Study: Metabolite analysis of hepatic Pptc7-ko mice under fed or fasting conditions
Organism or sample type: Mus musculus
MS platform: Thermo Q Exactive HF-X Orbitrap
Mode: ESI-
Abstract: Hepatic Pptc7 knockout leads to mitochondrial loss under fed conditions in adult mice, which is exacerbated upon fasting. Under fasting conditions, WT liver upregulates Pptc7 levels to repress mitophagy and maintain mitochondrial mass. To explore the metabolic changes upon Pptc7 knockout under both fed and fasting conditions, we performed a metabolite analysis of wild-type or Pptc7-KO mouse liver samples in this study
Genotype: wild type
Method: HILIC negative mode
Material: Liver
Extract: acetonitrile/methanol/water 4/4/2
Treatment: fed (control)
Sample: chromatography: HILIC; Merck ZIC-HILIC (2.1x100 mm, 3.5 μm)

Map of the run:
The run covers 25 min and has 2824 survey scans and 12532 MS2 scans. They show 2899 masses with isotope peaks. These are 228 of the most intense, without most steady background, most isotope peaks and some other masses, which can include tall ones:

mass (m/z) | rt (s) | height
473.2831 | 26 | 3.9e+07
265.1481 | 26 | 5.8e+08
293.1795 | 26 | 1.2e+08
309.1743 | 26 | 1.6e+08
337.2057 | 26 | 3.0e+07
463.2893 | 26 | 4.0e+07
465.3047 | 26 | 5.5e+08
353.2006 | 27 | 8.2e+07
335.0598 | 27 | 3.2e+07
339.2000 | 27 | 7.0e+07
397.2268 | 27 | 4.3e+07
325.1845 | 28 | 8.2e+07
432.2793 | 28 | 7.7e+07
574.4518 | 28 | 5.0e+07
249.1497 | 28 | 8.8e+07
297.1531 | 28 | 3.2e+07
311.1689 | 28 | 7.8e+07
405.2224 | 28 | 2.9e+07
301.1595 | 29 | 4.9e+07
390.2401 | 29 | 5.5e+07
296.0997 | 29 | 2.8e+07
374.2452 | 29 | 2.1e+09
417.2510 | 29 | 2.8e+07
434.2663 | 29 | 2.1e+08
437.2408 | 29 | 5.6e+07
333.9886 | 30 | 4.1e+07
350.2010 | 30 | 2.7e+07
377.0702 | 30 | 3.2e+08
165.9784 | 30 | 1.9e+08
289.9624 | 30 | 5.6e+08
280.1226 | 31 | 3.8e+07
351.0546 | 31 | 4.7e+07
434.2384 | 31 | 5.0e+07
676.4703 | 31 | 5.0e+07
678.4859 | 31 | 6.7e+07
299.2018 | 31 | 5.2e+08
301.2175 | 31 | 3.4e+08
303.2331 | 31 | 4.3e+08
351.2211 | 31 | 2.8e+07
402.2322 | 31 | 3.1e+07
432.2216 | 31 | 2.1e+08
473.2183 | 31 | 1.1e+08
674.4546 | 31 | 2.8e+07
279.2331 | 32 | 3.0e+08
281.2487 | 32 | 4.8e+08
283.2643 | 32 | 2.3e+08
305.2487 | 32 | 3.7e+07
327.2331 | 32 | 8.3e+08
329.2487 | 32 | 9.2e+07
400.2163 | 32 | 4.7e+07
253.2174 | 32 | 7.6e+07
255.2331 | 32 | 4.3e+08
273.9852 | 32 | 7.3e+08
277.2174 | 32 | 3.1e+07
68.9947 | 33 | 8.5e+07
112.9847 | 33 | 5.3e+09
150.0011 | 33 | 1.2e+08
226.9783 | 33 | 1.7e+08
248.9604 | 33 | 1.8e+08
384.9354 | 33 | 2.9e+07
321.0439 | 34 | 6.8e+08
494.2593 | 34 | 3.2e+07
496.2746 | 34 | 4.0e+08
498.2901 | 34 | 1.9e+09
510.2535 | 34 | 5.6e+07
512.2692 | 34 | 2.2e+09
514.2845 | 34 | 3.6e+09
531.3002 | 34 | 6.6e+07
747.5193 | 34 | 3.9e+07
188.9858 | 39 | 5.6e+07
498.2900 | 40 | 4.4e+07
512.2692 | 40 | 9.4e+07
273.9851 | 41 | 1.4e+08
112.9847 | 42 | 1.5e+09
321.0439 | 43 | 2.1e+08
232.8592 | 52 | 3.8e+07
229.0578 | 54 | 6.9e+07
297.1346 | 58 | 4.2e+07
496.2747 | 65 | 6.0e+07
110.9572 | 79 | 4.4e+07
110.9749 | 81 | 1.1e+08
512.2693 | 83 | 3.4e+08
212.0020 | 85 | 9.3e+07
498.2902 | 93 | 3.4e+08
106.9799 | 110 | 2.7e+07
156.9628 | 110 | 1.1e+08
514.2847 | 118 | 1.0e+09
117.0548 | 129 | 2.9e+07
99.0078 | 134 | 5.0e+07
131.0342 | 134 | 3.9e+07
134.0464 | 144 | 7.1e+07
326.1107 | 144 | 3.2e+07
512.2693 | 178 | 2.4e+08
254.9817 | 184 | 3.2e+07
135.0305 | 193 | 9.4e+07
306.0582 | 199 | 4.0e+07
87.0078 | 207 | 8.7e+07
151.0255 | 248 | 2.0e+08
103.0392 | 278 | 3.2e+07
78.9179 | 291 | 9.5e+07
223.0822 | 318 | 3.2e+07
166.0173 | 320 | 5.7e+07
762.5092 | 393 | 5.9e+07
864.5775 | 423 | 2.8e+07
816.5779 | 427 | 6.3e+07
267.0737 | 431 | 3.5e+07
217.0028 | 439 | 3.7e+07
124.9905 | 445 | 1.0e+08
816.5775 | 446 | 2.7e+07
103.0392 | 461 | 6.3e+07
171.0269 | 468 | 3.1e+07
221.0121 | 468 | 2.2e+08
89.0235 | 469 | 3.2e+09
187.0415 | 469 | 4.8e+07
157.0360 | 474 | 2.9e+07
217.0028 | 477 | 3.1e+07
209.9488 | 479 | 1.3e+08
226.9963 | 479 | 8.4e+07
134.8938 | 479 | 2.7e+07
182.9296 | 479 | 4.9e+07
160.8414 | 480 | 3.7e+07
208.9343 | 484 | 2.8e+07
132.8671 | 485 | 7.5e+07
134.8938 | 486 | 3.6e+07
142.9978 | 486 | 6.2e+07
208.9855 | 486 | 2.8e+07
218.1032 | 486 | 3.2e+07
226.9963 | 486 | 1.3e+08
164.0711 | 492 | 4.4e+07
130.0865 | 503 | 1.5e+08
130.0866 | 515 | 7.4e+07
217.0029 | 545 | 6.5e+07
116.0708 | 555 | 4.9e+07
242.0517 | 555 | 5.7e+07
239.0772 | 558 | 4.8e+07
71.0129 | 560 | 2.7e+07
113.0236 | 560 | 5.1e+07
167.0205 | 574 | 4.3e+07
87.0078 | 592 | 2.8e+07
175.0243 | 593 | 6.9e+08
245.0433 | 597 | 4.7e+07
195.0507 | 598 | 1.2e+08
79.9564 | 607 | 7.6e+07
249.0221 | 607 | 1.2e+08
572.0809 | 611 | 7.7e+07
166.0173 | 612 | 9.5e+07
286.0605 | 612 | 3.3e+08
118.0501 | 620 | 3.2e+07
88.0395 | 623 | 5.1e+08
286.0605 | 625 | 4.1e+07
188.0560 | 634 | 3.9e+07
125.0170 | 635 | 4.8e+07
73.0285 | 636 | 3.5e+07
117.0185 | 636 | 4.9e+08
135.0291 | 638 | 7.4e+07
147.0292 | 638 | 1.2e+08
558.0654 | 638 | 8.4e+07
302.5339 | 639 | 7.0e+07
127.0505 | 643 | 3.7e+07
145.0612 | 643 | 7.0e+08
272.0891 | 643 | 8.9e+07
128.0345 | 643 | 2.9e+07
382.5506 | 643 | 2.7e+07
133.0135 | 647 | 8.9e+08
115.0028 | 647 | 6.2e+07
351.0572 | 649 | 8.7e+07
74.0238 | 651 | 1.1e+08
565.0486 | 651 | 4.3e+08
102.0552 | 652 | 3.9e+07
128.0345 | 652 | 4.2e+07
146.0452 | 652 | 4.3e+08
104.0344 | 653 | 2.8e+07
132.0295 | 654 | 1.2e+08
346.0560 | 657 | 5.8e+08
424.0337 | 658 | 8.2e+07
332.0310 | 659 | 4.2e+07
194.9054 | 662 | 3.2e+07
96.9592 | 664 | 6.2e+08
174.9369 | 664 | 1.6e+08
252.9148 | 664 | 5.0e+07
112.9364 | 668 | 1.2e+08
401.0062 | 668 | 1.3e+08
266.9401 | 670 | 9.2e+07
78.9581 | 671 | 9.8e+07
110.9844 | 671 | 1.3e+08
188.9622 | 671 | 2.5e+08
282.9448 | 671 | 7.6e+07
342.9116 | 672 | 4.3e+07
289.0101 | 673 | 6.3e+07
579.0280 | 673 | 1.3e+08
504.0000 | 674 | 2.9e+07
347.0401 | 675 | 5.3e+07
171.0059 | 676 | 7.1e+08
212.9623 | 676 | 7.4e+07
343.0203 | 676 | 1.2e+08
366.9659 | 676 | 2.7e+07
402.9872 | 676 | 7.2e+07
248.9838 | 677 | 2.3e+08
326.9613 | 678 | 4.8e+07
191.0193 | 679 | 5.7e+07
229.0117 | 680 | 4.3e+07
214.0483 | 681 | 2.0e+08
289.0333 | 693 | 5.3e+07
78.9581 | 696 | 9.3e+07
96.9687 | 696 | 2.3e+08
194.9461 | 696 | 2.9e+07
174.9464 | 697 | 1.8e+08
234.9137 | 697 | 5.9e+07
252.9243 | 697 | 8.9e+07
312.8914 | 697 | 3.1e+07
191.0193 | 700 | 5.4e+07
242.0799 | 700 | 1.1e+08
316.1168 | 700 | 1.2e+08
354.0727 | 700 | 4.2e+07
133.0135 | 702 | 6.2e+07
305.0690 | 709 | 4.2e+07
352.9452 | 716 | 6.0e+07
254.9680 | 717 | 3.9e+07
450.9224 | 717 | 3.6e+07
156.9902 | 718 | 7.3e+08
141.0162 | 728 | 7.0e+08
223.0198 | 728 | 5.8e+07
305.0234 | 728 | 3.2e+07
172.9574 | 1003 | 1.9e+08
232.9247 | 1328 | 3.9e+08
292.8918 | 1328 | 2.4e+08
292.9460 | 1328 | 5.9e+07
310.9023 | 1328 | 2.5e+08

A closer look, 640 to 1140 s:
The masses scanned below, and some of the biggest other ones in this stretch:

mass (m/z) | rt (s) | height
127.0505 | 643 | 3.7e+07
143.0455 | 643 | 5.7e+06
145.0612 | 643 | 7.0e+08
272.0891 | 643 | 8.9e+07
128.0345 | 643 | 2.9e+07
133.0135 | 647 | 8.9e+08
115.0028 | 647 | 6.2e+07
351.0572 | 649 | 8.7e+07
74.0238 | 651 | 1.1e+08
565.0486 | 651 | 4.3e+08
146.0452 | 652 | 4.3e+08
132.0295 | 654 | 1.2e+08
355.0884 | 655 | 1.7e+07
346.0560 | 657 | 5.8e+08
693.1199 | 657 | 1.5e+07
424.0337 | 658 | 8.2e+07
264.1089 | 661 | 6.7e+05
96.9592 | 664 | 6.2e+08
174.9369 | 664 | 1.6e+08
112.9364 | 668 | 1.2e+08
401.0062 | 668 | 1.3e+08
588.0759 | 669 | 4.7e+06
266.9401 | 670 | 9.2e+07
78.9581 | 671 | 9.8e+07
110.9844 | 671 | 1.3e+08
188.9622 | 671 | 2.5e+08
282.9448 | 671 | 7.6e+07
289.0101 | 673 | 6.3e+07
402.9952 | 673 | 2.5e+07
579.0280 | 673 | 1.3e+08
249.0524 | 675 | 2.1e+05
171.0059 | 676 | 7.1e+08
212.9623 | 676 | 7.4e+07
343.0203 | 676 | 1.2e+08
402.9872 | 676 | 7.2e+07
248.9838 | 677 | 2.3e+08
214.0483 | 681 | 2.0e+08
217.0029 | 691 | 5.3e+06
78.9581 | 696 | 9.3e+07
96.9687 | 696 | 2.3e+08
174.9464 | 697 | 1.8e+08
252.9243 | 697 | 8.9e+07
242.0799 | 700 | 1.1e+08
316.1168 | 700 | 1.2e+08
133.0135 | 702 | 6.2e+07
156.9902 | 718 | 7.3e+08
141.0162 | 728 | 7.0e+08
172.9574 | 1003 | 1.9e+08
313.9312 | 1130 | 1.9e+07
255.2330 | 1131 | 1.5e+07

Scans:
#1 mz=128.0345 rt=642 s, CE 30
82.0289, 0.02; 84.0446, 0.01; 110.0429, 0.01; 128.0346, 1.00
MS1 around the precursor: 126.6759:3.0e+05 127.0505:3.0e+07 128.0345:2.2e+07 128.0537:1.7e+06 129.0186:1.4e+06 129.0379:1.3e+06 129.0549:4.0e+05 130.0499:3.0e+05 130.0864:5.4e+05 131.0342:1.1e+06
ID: Ion formula C5H6NO3-; adduct and structure open. (p = 0.92).
Peak assignments: 128.0346 C5H6NO3- (precursor); 84.0446 C4H6NO- (CO2 lost); 82.0289 C4H4NO- (CH2O2 lost)

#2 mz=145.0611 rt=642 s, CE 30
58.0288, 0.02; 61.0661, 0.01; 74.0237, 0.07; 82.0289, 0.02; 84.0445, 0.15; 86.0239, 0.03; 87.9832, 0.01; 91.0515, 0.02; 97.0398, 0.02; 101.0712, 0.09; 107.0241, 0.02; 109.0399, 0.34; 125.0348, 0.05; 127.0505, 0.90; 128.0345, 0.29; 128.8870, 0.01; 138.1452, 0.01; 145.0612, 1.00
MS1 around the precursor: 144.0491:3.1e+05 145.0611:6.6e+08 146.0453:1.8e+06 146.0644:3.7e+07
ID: C5H10N2O3, seen as [M-H]-. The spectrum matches Glutamine, NC(=O)CCC(N)C(=O)O (MSI level 2). Ambiguous: Ala-gly (CC(N)C(=O)NCC(=O)O) fits too. (Organic acids and derivatives > Carboxylic acids and derivatives).
Peak assignments: 145.0612 C5H9N2O3- (precursor); 128.0345 C5H6NO3- (NH3 lost); 127.0505 C5H7N2O2- (H2O lost); 109.0399 C5H5N2O- (2 H2O lost); 101.0712 C4H9N2O- (CO2 lost); 84.0445 C4H6NO- (CH3NO2 lost); 74.0237 C2H4NO2- (C3H5NO lost)

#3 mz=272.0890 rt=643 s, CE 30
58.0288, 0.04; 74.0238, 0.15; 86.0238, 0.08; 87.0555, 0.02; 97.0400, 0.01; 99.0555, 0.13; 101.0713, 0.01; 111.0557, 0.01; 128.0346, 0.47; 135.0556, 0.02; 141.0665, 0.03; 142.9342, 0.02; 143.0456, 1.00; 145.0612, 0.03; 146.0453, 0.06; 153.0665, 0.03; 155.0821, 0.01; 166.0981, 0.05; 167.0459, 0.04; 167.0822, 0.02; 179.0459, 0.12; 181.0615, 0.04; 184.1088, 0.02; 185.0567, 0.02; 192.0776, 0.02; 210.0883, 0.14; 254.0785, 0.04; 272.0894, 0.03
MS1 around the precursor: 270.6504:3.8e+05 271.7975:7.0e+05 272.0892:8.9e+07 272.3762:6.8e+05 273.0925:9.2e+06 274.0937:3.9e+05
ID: Ion formula C10H14N3O6-; adduct and structure open. (p = 1.00). Likely class: Carboxylic acids and derivatives.
Peak assignments: 272.0894 C10H14N3O6- (precursor); 210.0883 C9H12N3O3- (CH2O3 lost); 179.0459 C8H7N2O3- (C2H7NO3 lost); 166.0981 C8H12N3O-; 146.0453 C5H8NO4-; 143.0456 C5H7N2O3-; 128.0346 C5H6NO3-; 99.0555 C4H7N2O-; 86.0238 C3H4NO2-; 74.0238 C2H4NO2-

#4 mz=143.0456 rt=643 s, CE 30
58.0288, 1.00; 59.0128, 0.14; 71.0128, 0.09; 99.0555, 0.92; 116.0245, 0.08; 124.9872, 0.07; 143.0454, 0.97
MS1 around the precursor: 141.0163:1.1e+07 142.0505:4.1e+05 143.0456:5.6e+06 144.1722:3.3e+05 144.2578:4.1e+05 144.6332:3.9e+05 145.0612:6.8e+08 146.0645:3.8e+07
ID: Comes out with scan 3, whose fragments include this mass, so it may be a piece formed before the scan. From this scan alone: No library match. Ranked ion formulas (unconfirmed): C5H7N2O3-, score 0.88. Top candidate: [M-H]- of C5H8N2O3. Assuming C5H7N2O3-: fragments: 99.0555 C4H7N2O-, 71.0128 C3H3O2-, 59.0128 C2H3O2-, 58.0288 C2H4NO-. Mass differences fit CO2 to 99.0555.

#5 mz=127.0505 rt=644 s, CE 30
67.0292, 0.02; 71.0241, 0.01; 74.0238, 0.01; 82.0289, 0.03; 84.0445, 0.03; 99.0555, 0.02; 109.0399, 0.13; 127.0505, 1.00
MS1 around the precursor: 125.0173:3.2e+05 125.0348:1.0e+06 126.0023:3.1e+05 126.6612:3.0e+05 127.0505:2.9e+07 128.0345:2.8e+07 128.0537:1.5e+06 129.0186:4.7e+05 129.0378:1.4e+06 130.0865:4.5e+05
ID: Elutes with scan 2, and together they fit one molecule, C5H10N2O3, as [M-H]- there and [M-H-H2O]- here. That would make the ion C5H7N2O2-.
Peak assignments: 127.0505 C5H7N2O2- (precursor); 109.0399 C5H5N2O- (H2O lost); 99.0555 C4H7N2O- (CO lost); 84.0445 C4H6NO- (HNCO lost); 82.0289 C4H4NO- (CH3NO lost); 74.0238 C2H4NO2- (C3H3N lost); 71.0241 C2H3N2O- (C3H4O lost); 67.0292 C3H3N2- (C2H4O2 lost)

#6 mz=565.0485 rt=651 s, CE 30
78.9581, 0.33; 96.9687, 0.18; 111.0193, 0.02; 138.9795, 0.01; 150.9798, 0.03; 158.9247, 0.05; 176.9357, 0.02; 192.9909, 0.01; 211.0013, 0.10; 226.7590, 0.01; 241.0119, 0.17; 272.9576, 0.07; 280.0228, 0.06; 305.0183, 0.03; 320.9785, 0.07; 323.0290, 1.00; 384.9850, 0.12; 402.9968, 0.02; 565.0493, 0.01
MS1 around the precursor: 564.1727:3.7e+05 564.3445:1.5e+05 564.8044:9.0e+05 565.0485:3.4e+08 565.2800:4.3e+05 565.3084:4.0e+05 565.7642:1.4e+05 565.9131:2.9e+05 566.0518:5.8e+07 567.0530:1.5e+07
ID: C15H24N2O17P2, seen as [M-H]-. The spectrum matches Uridine diphosphate glucose, O=c1ccn(C2OC(COP(=O)(O)OP(=O)(O)OC3OC(CO)C(O)C(O)C3O)C(O)C2O)c(=O)[nH]1 (MSI level 2). No standard was run, so an isomer is possible. Belongs to Pyrimidine nucleotides.
Peak assignments: 565.0493 C15H23N2O17P2- (precursor); 384.9850 C14H11O9P2-; 323.0290 C7H17O10P2-; 211.0013 C5H8O7P-; 150.9798 C3H4O5P-; 111.0193 C4H3N2O2-; 96.9687 H2O4P-; 78.9581 O3P-

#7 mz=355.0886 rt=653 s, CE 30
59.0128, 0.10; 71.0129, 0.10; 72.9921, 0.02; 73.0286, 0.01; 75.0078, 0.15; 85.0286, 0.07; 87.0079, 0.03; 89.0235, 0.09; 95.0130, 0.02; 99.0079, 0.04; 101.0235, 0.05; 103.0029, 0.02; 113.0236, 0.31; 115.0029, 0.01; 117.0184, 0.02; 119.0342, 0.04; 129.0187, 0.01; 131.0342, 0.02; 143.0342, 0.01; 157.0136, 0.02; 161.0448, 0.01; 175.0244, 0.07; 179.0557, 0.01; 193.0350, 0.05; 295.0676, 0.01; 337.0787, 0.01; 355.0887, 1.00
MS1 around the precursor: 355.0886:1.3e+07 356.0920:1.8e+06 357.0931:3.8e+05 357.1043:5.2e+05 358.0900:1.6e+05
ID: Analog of Lactobionic acid (O=C(O)C(O)C(O)C(OC1OC(CO)C(O)C(O)C1O)C(O)CO); mass difference -2.0157, -H2. Likely C12H20O12, observed as [M-H]-. The scaffold is a hypothesis.
Peak assignments: 355.0887 C12H19O12- (precursor); 193.0350 C6H9O7-; 179.0557 C6H11O6-; 175.0244 C6H7O6-; 161.0448 C6H9O5-; 157.0136 C6H5O5-; 143.0342 C6H7O4-; 131.0342 C5H7O4-; 129.0187 C5H5O4-; 119.0342 C4H7O4-; 117.0184 C4H5O4-; 113.0236 C5H5O3-; 101.0235 C4H5O3-; 99.0079 C4H3O3-; 95.0130 C5H3O2-; 89.0235 C3H5O3-; 87.0079 C3H3O3-; 85.0286 C4H5O2-; 75.0078 C2H3O3-; 73.0286 C3H5O2-; 72.9921 C2HO3-; 71.0129 C3H3O2-; 59.0128 C2H3O2-

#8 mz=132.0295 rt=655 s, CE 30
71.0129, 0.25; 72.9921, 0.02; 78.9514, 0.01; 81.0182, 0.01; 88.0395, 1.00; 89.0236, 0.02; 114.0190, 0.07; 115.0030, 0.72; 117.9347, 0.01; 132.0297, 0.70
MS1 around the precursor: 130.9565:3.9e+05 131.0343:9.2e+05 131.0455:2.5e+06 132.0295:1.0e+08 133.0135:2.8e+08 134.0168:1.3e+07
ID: Best structure, with high confidence: Aspartic acid, NC(CC(=O)O)C(=O)O (C4H7NO4, [M-H]-). (p = 0.97). Likely class: Carboxylic acids and derivatives.
Ranked candidates for C4H7NO4 [M-H]-: Aspartic acid, NC(CC(=O)O)C(=O)O: 0.97; none of these: 0.03
Peak assignments: 132.0297 C4H6NO4- (precursor); 115.0030 C4H3O4- (NH3 lost); 114.0190 C4H4NO3- (H2O lost); 88.0395 C3H6NO2- (CO2 lost); 71.0129 C3H3O2- (CH3NO2 lost)

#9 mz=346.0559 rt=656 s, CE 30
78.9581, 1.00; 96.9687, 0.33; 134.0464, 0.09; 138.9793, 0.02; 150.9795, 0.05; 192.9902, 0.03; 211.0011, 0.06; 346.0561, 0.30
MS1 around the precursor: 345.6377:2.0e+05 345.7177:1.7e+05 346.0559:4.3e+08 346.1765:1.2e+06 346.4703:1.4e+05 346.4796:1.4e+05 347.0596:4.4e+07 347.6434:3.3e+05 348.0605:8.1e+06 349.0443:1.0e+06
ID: [M-H]-, C10H14N5O7P, OP(=O)(O)OCC1OC(n2cnc3c(N)ncnc32)C(O)C1O, adenosine 5'-monophosphate [level 2] Alternative with the same formula: 3'-AMP (Nc1ncnc2c1ncn2C1OC(CO)C(OP(=O)(O)O)C1O). Compound class: Purine nucleotides.
Peak assignments: 346.0561 C10H13N5O7P- (precursor); 150.9795 C3H4O5P-; 138.9793 C2H4O5P-; 134.0464 C5H4N5-; 96.9687 H2O4P-; 78.9581 O3P-

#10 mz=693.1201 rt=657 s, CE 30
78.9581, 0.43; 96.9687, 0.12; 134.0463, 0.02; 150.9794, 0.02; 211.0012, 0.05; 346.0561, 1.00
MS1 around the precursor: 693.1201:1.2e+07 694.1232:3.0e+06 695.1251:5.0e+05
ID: Comes out with scan 9, and the two masses fit one molecule, C10H14N5O7P, as [M-H]- there and [2M-H]- here. The ion is then C20H27N10O14P2-.
Peak assignments: 96.9687 H2O4P-; 78.9581 O3P-

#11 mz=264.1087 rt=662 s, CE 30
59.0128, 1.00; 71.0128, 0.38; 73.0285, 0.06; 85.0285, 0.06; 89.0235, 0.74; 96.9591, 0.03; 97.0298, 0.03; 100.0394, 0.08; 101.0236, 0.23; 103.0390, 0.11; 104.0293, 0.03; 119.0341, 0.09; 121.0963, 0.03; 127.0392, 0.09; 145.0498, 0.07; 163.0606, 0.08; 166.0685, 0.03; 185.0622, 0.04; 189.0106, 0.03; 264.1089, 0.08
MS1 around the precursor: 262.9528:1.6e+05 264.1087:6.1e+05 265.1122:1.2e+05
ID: Ion formula C10H18NO7-; adduct and structure open. (p = 0.99).
Peak assignments: 264.1089 C10H18NO7- (precursor); 163.0606 C6H11O5-; 145.0498 C6H9O4-; 127.0392 C6H7O3-; 119.0341 C4H7O4-; 103.0390 C4H7O3-; 101.0236 C4H5O3-; 100.0394 C4H6NO2-; 89.0235 C3H5O3-; 85.0285 C4H5O2-; 73.0285 C3H5O2-; 71.0128 C3H3O2-; 59.0128 C2H3O2-

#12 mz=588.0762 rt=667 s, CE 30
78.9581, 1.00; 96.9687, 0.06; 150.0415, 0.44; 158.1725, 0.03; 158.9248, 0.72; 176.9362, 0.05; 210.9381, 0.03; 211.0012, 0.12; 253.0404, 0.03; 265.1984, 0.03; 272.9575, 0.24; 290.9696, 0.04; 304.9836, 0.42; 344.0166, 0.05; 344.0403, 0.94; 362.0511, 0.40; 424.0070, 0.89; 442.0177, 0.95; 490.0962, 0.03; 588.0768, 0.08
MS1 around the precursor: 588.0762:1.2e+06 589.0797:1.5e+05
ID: [M-H]- of GDP-L-fucose (C16H25N5O15P2); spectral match. CC1OC(OP(=O)(O)OP(=O)(O)OCC2OC(n3cnc4c(=O)[nH]c(N)nc43)C(O)C2O)C(O)C(O)C1O Stereochemistry is not determined. Class: Purine nucleotides.
Peak assignments: 588.0768 C16H24N5O15P2- (precursor); 442.0177 C15H14N3O9P2-; 424.0070 C15H12N3O8P2-; 150.0415 C5H4N5O-; 78.9581 O3P-

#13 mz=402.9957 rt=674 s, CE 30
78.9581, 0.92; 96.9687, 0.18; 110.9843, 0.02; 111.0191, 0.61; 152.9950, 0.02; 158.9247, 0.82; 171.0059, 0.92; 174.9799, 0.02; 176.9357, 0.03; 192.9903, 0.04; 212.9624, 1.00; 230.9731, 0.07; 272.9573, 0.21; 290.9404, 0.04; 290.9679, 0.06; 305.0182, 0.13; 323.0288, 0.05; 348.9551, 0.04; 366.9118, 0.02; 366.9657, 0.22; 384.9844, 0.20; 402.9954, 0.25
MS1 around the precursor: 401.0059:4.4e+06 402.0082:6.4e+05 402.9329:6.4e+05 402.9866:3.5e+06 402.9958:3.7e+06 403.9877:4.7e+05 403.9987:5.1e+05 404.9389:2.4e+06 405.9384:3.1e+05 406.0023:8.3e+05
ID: Ion formula C9H13N2O12P2-; adduct and structure open. (p = 1.00) Likely class: Pyrimidine nucleotides. The spectrum may be mixed.
Peak assignments: 402.9954 C9H13N2O12P2- (precursor); 272.9573 C8H5NO6P2-•; 171.0059 C3H8O6P-; 111.0191 C4H3N2O2-; 96.9687 H2O4P-; 78.9581 O3P-

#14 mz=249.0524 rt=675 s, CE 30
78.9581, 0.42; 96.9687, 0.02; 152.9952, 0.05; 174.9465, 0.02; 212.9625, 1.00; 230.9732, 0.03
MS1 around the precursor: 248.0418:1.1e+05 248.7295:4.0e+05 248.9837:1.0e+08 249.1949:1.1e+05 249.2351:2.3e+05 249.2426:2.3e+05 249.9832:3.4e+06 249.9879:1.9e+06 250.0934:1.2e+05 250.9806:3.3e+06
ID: Reads as inorganic or metal-containing ion. (p = 0.65) The spectrum may be mixed.

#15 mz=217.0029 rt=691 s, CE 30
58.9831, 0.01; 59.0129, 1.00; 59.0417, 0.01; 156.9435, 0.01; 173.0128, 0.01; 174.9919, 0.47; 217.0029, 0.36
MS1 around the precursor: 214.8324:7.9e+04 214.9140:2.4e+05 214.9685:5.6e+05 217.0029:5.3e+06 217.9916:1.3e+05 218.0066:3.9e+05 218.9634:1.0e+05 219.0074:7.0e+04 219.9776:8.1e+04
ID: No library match. Ranked ion formulas (unconfirmed): C4H11O6P2-, score 0.30; C5H5N4O4S-, score 0.09. Mass differences fit C2H2O to 174.9919.

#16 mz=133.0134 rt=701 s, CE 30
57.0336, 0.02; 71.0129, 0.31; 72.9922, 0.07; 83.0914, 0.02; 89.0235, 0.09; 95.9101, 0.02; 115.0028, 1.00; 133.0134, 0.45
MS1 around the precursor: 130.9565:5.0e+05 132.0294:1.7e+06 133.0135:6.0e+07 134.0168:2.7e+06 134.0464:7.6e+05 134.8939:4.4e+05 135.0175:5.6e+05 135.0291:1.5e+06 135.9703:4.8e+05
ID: [M-H]- of C4H6O5; probably Malic acid, O=C(O)CC(O)C(=O)O or a near isomer. (p = 0.82).
Ranked candidates for C4H6O5 [M-H]-: Malic acid, O=C(O)CC(O)C(=O)O: 0.36; 2,3-dihydroxy-4-oxobutanoic acid, O=CC(O)C(O)C(=O)O: 0.09; 2,4,4-trihydroxybut-3-enoic acid, O=C(O)C(O)C=C(O)O: 0.08; 3,4,4-trihydroxybut-2-enoic acid, O=C(O)C=C(O)C(O)O: 0.04; none of these: 0.43
Peak assignments: 133.0134 C4H5O5- (precursor); 115.0028 C4H3O4- (H2O lost); 89.0235 C3H5O3- (CO2 lost); 72.9922 C2HO3- (C2H4O2 lost); 71.0129 C3H3O2- (CH2O3 lost)

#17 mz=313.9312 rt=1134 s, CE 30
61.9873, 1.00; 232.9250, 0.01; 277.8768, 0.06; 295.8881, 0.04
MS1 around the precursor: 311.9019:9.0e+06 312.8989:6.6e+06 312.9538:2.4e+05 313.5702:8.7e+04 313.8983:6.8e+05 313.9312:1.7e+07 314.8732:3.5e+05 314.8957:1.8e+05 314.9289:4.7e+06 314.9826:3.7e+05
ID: Reads as inorganic or metal-containing ion. (p = 0.80)

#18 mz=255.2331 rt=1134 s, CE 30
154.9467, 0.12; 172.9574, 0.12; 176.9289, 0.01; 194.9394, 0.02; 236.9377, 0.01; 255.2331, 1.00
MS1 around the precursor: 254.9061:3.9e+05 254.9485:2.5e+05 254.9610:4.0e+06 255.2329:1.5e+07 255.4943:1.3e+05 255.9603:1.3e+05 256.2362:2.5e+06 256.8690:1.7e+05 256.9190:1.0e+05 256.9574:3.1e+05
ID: Tentative composition C16H31O2-.

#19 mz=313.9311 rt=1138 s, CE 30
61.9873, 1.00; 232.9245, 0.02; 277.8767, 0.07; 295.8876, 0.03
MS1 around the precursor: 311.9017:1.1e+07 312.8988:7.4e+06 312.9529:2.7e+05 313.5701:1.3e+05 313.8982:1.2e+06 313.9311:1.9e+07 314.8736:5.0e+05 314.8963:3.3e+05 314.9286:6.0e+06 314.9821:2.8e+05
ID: Reads as inorganic or metal-containing ion. (p = 0.80)

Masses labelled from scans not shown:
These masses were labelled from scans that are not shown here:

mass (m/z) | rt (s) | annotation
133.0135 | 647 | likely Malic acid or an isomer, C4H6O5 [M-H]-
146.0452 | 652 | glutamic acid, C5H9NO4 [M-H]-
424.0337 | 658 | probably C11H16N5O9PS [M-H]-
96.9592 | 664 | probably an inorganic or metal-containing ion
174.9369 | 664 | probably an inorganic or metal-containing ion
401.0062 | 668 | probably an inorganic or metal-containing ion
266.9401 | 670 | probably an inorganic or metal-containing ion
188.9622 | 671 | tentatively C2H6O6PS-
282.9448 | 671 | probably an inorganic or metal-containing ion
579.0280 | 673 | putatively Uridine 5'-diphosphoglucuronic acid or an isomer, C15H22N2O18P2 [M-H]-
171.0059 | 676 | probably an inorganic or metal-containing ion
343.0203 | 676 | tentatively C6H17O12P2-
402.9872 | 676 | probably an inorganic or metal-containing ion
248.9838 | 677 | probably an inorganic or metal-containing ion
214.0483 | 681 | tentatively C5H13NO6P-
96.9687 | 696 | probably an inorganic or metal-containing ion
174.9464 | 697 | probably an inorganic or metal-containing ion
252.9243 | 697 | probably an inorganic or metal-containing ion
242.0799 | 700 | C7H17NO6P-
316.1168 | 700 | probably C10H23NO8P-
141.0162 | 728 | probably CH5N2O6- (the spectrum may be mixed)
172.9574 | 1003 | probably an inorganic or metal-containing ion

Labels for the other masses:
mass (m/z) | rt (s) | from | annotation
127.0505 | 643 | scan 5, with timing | probably [M-H-H2O]- of the molecule that gives 145.0612 (putatively Glutamine or an isomer)
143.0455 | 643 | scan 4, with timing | probably an in-source fragment of the molecule that gives 272.0891 (C10H14N3O6-)
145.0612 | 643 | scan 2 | putatively Glutamine or an isomer, C5H10N2O3 [M-H]-
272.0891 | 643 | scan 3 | C10H14N3O6-
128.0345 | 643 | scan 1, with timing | C5H6NO3-, probably an in-source fragment of the molecule that gives 145.0612 (putatively Glutamine or an isomer)
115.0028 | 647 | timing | probably [M-H-H2O]- of the molecule that gives 133.0135 (likely Malic acid or an isomer)
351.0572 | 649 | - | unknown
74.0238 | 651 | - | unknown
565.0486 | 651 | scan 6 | putatively Uridine diphosphate glucose or an isomer, C15H24N2O17P2 [M-H]-
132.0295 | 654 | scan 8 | Aspartic acid, C4H7NO4 [M-H]-
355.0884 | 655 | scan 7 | probably C12H20O12 [M-H]-
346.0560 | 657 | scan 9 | putatively adenosine 5'-monophosphate or an isomer, C10H14N5O7P [M-H]-
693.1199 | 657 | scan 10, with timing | probably [2M-H]- of the molecule that gives 346.0560 (putatively adenosine 5'-monophosphate or an isomer)
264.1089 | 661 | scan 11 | C10H18NO7-
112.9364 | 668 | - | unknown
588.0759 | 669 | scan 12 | putatively GDP-L-fucose or an isomer, C16H25N5O15P2 [M-H]-
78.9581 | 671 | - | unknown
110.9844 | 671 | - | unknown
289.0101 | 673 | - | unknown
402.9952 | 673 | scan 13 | C9H13N2O12P2- (the spectrum may be mixed)
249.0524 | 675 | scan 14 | probably an inorganic or metal-containing ion
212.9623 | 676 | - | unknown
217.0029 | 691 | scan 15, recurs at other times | unknown (perhaps background, or a peak's tail)
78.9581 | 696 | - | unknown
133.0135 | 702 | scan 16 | likely Malic acid or an isomer, C4H6O5 [M-H]-
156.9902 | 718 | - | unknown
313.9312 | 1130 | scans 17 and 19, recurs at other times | probably an inorganic or metal-containing ion (perhaps background, or a peak's tail)
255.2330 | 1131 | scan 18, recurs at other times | tentatively C16H31O2- (perhaps background, or a peak's tail)

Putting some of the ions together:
- At 643 s, 3 masses probably come from one molecule, putatively Glutamine or an isomer (C5H10N2O3): 145.0612 [M-H]-, 127.0505 [M-H-H2O]- and 128.0345 fragment.
- At 647 s, 2 masses probably come from one molecule, likely Malic acid or an isomer (C4H6O5): 133.0135 [M-H]- and 115.0028 [M-H-H2O]-.
- At 657 s, 2 masses probably come from one molecule, putatively adenosine 5'-monophosphate or an isomer (C10H14N5O7P): 346.0560 [M-H]- and 693.1199 [2M-H]-.